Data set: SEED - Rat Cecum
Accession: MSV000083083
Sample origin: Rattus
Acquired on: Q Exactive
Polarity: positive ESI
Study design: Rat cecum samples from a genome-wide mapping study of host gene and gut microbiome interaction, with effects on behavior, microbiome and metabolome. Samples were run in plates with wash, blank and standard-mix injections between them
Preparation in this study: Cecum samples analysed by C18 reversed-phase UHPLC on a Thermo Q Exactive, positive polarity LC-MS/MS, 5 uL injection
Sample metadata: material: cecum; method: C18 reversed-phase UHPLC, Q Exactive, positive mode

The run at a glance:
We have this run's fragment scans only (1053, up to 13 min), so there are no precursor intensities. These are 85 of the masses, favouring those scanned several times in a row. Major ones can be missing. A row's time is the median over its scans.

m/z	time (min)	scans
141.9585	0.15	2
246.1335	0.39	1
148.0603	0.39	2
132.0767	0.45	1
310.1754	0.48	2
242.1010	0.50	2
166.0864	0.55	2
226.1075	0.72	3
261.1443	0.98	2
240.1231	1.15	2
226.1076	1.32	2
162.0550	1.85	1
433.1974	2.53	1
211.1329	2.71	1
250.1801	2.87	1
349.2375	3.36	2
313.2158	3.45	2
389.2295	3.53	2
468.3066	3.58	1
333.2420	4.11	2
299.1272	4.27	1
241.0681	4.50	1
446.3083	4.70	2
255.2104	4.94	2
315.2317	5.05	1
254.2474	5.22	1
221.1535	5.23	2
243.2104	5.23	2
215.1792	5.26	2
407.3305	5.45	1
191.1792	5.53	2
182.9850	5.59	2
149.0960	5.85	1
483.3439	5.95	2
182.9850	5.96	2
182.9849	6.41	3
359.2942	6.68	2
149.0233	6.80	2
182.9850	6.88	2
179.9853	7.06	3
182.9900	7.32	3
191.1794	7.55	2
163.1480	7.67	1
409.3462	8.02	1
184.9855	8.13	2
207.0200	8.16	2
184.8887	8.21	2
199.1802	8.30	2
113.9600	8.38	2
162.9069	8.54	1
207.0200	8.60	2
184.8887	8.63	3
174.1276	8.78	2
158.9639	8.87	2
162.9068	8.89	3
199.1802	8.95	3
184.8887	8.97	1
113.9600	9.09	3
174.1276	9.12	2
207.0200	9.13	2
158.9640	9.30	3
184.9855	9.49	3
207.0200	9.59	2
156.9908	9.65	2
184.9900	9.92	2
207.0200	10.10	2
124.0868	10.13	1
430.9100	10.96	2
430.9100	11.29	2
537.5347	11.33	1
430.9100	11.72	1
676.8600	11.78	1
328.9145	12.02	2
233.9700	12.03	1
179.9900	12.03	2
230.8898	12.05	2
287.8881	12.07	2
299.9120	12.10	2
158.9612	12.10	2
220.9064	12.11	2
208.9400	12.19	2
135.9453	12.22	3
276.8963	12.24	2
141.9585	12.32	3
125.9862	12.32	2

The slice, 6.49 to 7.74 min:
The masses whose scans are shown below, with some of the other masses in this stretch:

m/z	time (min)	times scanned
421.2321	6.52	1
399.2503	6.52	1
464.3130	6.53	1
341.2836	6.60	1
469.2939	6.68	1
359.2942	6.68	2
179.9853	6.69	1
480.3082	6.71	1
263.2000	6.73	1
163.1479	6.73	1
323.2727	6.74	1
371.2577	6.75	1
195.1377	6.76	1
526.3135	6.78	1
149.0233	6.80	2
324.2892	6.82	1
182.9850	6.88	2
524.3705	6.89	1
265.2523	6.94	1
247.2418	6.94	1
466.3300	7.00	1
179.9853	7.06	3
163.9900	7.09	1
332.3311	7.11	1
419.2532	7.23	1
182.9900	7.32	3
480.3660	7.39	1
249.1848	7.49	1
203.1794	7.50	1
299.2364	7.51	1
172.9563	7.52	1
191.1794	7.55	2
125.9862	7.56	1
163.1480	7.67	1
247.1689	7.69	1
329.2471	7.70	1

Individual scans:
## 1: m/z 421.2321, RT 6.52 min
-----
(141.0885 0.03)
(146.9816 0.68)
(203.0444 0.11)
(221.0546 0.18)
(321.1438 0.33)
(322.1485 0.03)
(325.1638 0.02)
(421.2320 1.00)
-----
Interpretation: Ion C18H39NaO7P+, likely [M+Na]+ of C18H39O7P; structure open. Likely class: Organic phosphoric acids and derivatives.
Structure candidates for C18H39O7P [M+Na]+, most likely first: Tri(butoxyethyl)phosphate, CCCCOCCOP(=O)(OCCOCCCC)OCCOCCCC 0.17 | other 0.83
Fragment ions: m/z 141.0885 C6H14NaO2+ | m/z 146.9816 C2H5NaO4P+ | m/z 203.0444 C6H13NaO4P+ | m/z 221.0546 C6H15NaO5P+ | m/z 321.1438 C12H27NaO6P+ | m/z 421.2320 C18H39NaO7P+ (precursor)

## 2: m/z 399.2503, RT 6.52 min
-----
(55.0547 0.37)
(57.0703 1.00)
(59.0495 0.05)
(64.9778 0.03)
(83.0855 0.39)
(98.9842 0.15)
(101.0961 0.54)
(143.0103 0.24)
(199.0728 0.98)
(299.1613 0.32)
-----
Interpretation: Appears at about the same time as scan 1, and together they fit one molecule, C18H39O7P, as [M+Na]+ there and [M+H]+ here. That would make the ion C18H40O7P+.
Fragment ions: m/z 55.0547 C4H7+ | m/z 57.0703 C4H9+ | m/z 59.0495 C3H7O+ | m/z 83.0855 C6H11+ | m/z 98.9842 H4O4P+ | m/z 101.0961 C6H13O+ | m/z 143.0103 C2H8O5P+ | m/z 199.0728 C6H16O5P+ | m/z 299.1613 C12H28O6P+

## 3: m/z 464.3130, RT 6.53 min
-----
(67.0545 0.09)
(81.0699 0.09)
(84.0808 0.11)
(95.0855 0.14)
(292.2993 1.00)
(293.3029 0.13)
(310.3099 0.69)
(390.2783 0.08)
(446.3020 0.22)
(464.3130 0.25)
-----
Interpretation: Ion C23H47NO6P+, likely [M+H]+ of C23H46NO6P; structure open.
Structure candidates for C23H46NO6P [M+H]+, most likely first: CCCCCC=CCC=CCCCCCCCCNCCOP(=O)(O)OCC(O)CO (in silico) 0.13 | other 0.87
Fragment ions: m/z 67.0545 C5H7+ | m/z 81.0699 C6H9+ | m/z 84.0808 C5H10N+ | m/z 95.0855 C7H11+ | m/z 292.2993 C20H38N+ | m/z 310.3099 C20H40NO+ | m/z 446.3020 C23H45NO5P+ loss of H2O | m/z 464.3130 C23H47NO6P+ (precursor)

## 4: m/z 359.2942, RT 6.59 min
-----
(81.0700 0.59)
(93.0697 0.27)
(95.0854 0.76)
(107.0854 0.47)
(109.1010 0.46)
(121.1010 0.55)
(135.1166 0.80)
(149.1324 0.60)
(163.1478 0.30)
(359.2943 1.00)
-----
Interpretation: [M+H-H2O]+, C24H40O3, CC(CCC(=O)O)C1CCC2C3CCC4CC(O)CCC4(C)C3CCC12C, Lithocholic acid [level 2] No standard was run, so an isomer is possible. Compound class: Steroids and steroid derivatives.
Fragment ions: m/z 81.0700 C6H9+ | m/z 93.0697 C7H9+ | m/z 95.0854 C7H11+ | m/z 107.0854 C8H11+ | m/z 109.1010 C8H13+ | m/z 121.1010 C9H13+ | m/z 135.1166 C10H15+ | m/z 149.1324 C11H17+ | m/z 163.1478 C12H19+ | m/z 359.2943 C24H39O2+ (precursor)

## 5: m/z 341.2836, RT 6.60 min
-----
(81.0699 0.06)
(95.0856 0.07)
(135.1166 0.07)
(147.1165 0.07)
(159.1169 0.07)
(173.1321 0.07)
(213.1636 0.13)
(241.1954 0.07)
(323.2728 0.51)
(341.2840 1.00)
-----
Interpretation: Composition C24H37O+; not identified further. Likely class: Steroids and steroid derivatives.
Fragment ions: m/z 81.0699 C6H9+ | m/z 95.0856 C7H11+ | m/z 135.1166 C10H15+ | m/z 147.1165 C11H15+ | m/z 159.1169 C12H15+ | m/z 173.1321 C13H17+ | m/z 213.1636 C16H21+ | m/z 241.1954 C18H25+ | m/z 323.2728 C24H35+ loss of H2O | m/z 341.2840 C24H37O+ (precursor)

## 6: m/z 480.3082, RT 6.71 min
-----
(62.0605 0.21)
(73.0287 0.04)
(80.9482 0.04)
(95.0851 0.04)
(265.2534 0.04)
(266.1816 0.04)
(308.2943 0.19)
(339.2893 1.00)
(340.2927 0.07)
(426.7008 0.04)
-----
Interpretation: [M+H]+ of LPE 18:1, C23H46NO7P (rule-based lipid annotation). The chain is known only by its carbons and double bonds.
Fragment ions: m/z 62.0605 C2H8NO+ | m/z 73.0287 C3H5O2+ | m/z 265.2534 C18H33O+ | m/z 308.2943 C20H38NO+ | m/z 339.2893 C21H39O3+

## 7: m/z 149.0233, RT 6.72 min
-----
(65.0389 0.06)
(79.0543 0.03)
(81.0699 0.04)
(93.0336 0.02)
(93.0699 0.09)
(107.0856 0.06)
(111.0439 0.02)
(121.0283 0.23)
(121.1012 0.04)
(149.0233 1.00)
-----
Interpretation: Composition C8H5O3+; not identified further.
Fragment ions: m/z 65.0389 C5H5+ loss of C3O3 | m/z 93.0336 C6H5O+ loss of C2O2 | m/z 121.0283 C7H5O2+ loss of CO | m/z 149.0233 C8H5O3+ (precursor)

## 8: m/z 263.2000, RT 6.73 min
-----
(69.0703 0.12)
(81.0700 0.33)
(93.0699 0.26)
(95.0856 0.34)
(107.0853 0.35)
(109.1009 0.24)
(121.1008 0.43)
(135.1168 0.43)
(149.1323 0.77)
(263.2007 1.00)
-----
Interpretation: Composition C17H27O2+; not identified further.
Fragment ions: m/z 69.0703 C5H9+ | m/z 81.0700 C6H9+ | m/z 93.0699 C7H9+ | m/z 95.0856 C7H11+ | m/z 107.0853 C8H11+ | m/z 109.1009 C8H13+ | m/z 121.1008 C9H13+ | m/z 135.1168 C10H15+ | m/z 149.1323 C11H17+ | m/z 263.2007 C17H27O2+ (precursor)

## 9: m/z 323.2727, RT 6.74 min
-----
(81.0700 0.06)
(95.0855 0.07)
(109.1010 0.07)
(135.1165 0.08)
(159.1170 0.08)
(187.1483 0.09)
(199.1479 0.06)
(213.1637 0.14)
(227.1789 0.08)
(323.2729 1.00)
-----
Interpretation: Composition C24H35+; not identified further.
Fragment ions: m/z 81.0700 C6H9+ | m/z 95.0855 C7H11+ | m/z 109.1010 C8H13+ | m/z 135.1165 C10H15+ | m/z 159.1170 C12H15+ | m/z 187.1483 C14H19+ | m/z 199.1479 C15H19+ | m/z 213.1637 C16H21+ | m/z 227.1789 C17H23+ loss of C7H12 | m/z 323.2729 C24H35+ (precursor)

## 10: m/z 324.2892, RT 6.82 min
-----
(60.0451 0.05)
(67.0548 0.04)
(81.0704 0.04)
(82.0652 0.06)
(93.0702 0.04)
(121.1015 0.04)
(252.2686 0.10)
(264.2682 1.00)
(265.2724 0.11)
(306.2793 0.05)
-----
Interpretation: Cer 18:1;O2/2:0, C20H39NO3, [M+H-H2O]+ (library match). Class: ceramide.
Fragment ions: m/z 60.0451 C2H6NO+ | m/z 67.0548 C5H7+ | m/z 81.0704 C6H9+ | m/z 93.0702 C7H9+ | m/z 121.1015 C9H13+ | m/z 252.2686 C17H34N+ loss of C3H4O2 | m/z 264.2682 C18H34N+ loss of C2H4O2 | m/z 306.2793 C20H36NO+ loss of H2O

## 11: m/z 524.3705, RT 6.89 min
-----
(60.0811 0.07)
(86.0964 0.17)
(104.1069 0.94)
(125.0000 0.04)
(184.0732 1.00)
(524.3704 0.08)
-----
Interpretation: LPC 18:0, C26H54NO7P, [M+H]+; lysophosphatidylcholine by its class-specific fragments. Branching and the place of the chain on the backbone are not determined.
Fragment ions: m/z 60.0811 C3H10N+ | m/z 86.0964 C5H12N+ | m/z 104.1069 C5H14NO+ | m/z 184.0732 C5H15NO4P+ | m/z 524.3704 C26H55NO7P+ (precursor)

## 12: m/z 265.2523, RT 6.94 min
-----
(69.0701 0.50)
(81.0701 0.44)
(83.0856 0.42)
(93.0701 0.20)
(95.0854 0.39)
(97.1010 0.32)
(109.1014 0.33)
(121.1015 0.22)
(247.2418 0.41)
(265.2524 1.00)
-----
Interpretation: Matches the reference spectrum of FA 18:1: C18H34O2, ion [M+H-H2O]+. Belongs to fatty acid.
Fragment ions: m/z 69.0701 C5H9+ | m/z 81.0701 C6H9+ | m/z 83.0856 C6H11+ | m/z 93.0701 C7H9+ | m/z 95.0854 C7H11+ | m/z 97.1010 C7H13+ | m/z 109.1014 C8H13+ | m/z 121.1015 C9H13+ | m/z 247.2418 C18H31+ loss of H2O | m/z 265.2524 C18H33O+ (precursor)

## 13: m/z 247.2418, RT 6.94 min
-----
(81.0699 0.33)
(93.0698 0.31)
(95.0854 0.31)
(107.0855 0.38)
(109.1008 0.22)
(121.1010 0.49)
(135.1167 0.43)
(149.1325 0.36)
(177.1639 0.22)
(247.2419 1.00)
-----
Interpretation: Comes out with scan 12, and together they fit one molecule, C18H34O2, as [M+H-H2O]+ there and [M+H-2H2O]+ here. So this ion is probably C18H31+.
Fragment ions: m/z 81.0699 C6H9+ | m/z 93.0698 C7H9+ | m/z 95.0854 C7H11+ | m/z 107.0855 C8H11+ | m/z 109.1008 C8H13+ | m/z 121.1010 C9H13+ | m/z 135.1167 C10H15+ | m/z 149.1325 C11H17+ loss of C7H14 | m/z 177.1639 C13H21+ loss of C5H10 | m/z 247.2419 C18H31+ (precursor)

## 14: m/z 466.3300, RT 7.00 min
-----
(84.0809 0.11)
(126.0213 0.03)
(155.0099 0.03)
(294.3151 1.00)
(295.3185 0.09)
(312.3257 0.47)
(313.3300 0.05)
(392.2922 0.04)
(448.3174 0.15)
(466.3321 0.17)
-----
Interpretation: Ion C23H49NO6P+, likely [M+H]+ of C23H48NO6P; structure open. Likely class: Glycerophospholipids.
Structure candidates for C23H48NO6P [M+H]+, most likely first: CCCCCCCCC=CCCCCCCCCNCCOP(=O)(O)OCC(O)CO (in silico) 0.09 | other 0.91
Fragment ions: m/z 84.0809 C5H10N+ | m/z 294.3151 C20H40N+ | m/z 312.3257 C20H42NO+ | m/z 448.3174 C23H47NO5P+ loss of H2O | m/z 466.3321 C23H49NO6P+ (precursor)

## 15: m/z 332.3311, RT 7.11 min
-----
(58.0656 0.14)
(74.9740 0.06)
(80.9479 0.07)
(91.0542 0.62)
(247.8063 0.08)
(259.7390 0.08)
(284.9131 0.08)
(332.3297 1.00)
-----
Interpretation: Composition C23H42N+; not identified further.
Fragment ions: m/z 58.0656 C3H8N+ | m/z 91.0542 C7H7+ | m/z 332.3297 C23H42N+ (precursor)

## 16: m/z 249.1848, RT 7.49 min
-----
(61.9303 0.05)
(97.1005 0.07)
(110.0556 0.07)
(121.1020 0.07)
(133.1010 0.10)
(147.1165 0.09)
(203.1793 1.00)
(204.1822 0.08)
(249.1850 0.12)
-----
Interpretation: Ion C16H25O2+, likely [M+H]+ of C16H24O2; structure open.
Structure candidates for C16H24O2 [M+H]+, most likely first: CC1(C)CCCC2(C)C3CCOC(=O)C3=CCC12 0.06 | CC1=CCC2C(C)(C)CCCC23C(=O)OCCC13 0.04 | CC(C)C1CCC2(C)C(C)CC=C3C(=O)OC1C32 0.03 | other 0.87
Fragment ions: m/z 97.1005 C7H13+ | m/z 121.1020 C9H13+ | m/z 133.1010 C10H13+ | m/z 147.1165 C11H15+ | m/z 203.1793 C15H23+ loss of CH2O2 | m/z 249.1850 C16H25O2+ (precursor)

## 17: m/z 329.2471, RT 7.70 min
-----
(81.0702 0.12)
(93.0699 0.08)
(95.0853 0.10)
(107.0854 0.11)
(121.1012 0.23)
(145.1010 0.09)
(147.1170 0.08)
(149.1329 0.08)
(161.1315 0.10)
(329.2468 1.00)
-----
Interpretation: Composition C22H33O2+; not identified further.
Fragment ions: m/z 81.0702 C6H9+ | m/z 93.0699 C7H9+ | m/z 95.0853 C7H11+ | m/z 107.0854 C8H11+ | m/z 121.1012 C9H13+ | m/z 145.1010 C11H13+ | m/z 147.1170 C11H15+ | m/z 149.1329 C11H17+ | m/z 161.1315 C12H17+ | m/z 329.2468 C22H33O2+ (precursor)

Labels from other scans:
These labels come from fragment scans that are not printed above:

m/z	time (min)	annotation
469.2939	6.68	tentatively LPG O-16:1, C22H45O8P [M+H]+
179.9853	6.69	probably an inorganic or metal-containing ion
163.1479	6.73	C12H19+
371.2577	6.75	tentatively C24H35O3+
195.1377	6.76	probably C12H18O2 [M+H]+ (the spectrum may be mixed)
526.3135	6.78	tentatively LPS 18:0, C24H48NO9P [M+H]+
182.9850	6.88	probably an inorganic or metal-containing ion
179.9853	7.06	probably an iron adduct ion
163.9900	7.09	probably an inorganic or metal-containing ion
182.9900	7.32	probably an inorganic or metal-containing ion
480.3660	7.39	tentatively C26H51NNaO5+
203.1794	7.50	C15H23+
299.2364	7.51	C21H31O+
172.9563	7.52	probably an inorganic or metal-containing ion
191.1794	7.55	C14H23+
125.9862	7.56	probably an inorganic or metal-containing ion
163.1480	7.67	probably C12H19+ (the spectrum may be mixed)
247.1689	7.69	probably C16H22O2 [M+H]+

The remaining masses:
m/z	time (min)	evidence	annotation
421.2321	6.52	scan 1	probably C18H39O7P [M+Na]+
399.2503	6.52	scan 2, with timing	probably [M+H]+ of the molecule that gives 421.2321 (C18H39O7P)
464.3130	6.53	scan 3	probably C23H46NO6P [M+H]+
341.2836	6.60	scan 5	C24H37O+
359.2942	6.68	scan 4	putatively Lithocholic acid, C24H40O3 [M+H-H2O]+
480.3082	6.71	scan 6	LPE 18:1, C23H46NO7P [M+H]+
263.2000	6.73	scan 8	C17H27O2+
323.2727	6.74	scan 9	C24H35+
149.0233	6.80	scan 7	C8H5O3+
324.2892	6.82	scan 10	putatively Cer 18:1;O2/2:0, C20H39NO3 [M+H-H2O]+
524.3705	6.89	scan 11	LPC 18:0, C26H54NO7P [M+H]+
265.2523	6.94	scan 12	putatively FA 18:1, C18H34O2 [M+H-H2O]+
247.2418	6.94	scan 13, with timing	probably [M+H-2H2O]+ of the molecule that gives 265.2523 (putatively FA 18:1)
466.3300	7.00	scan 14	probably C23H48NO6P [M+H]+
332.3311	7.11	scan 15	C23H42N+
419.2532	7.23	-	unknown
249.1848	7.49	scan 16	probably C16H24O2 [M+H]+
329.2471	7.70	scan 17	C22H33O2+

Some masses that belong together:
- At 6.52 min, 2 masses probably come from one molecule, C18H39O7P: 421.2321 [M+Na]+ and 399.2503 [M+H]+.
- At 6.94 min, 2 masses probably come from one molecule, putatively FA 18:1 (C18H34O2): 265.2523 [M+H-H2O]+ and 247.2418 [M+H-2H2O]+.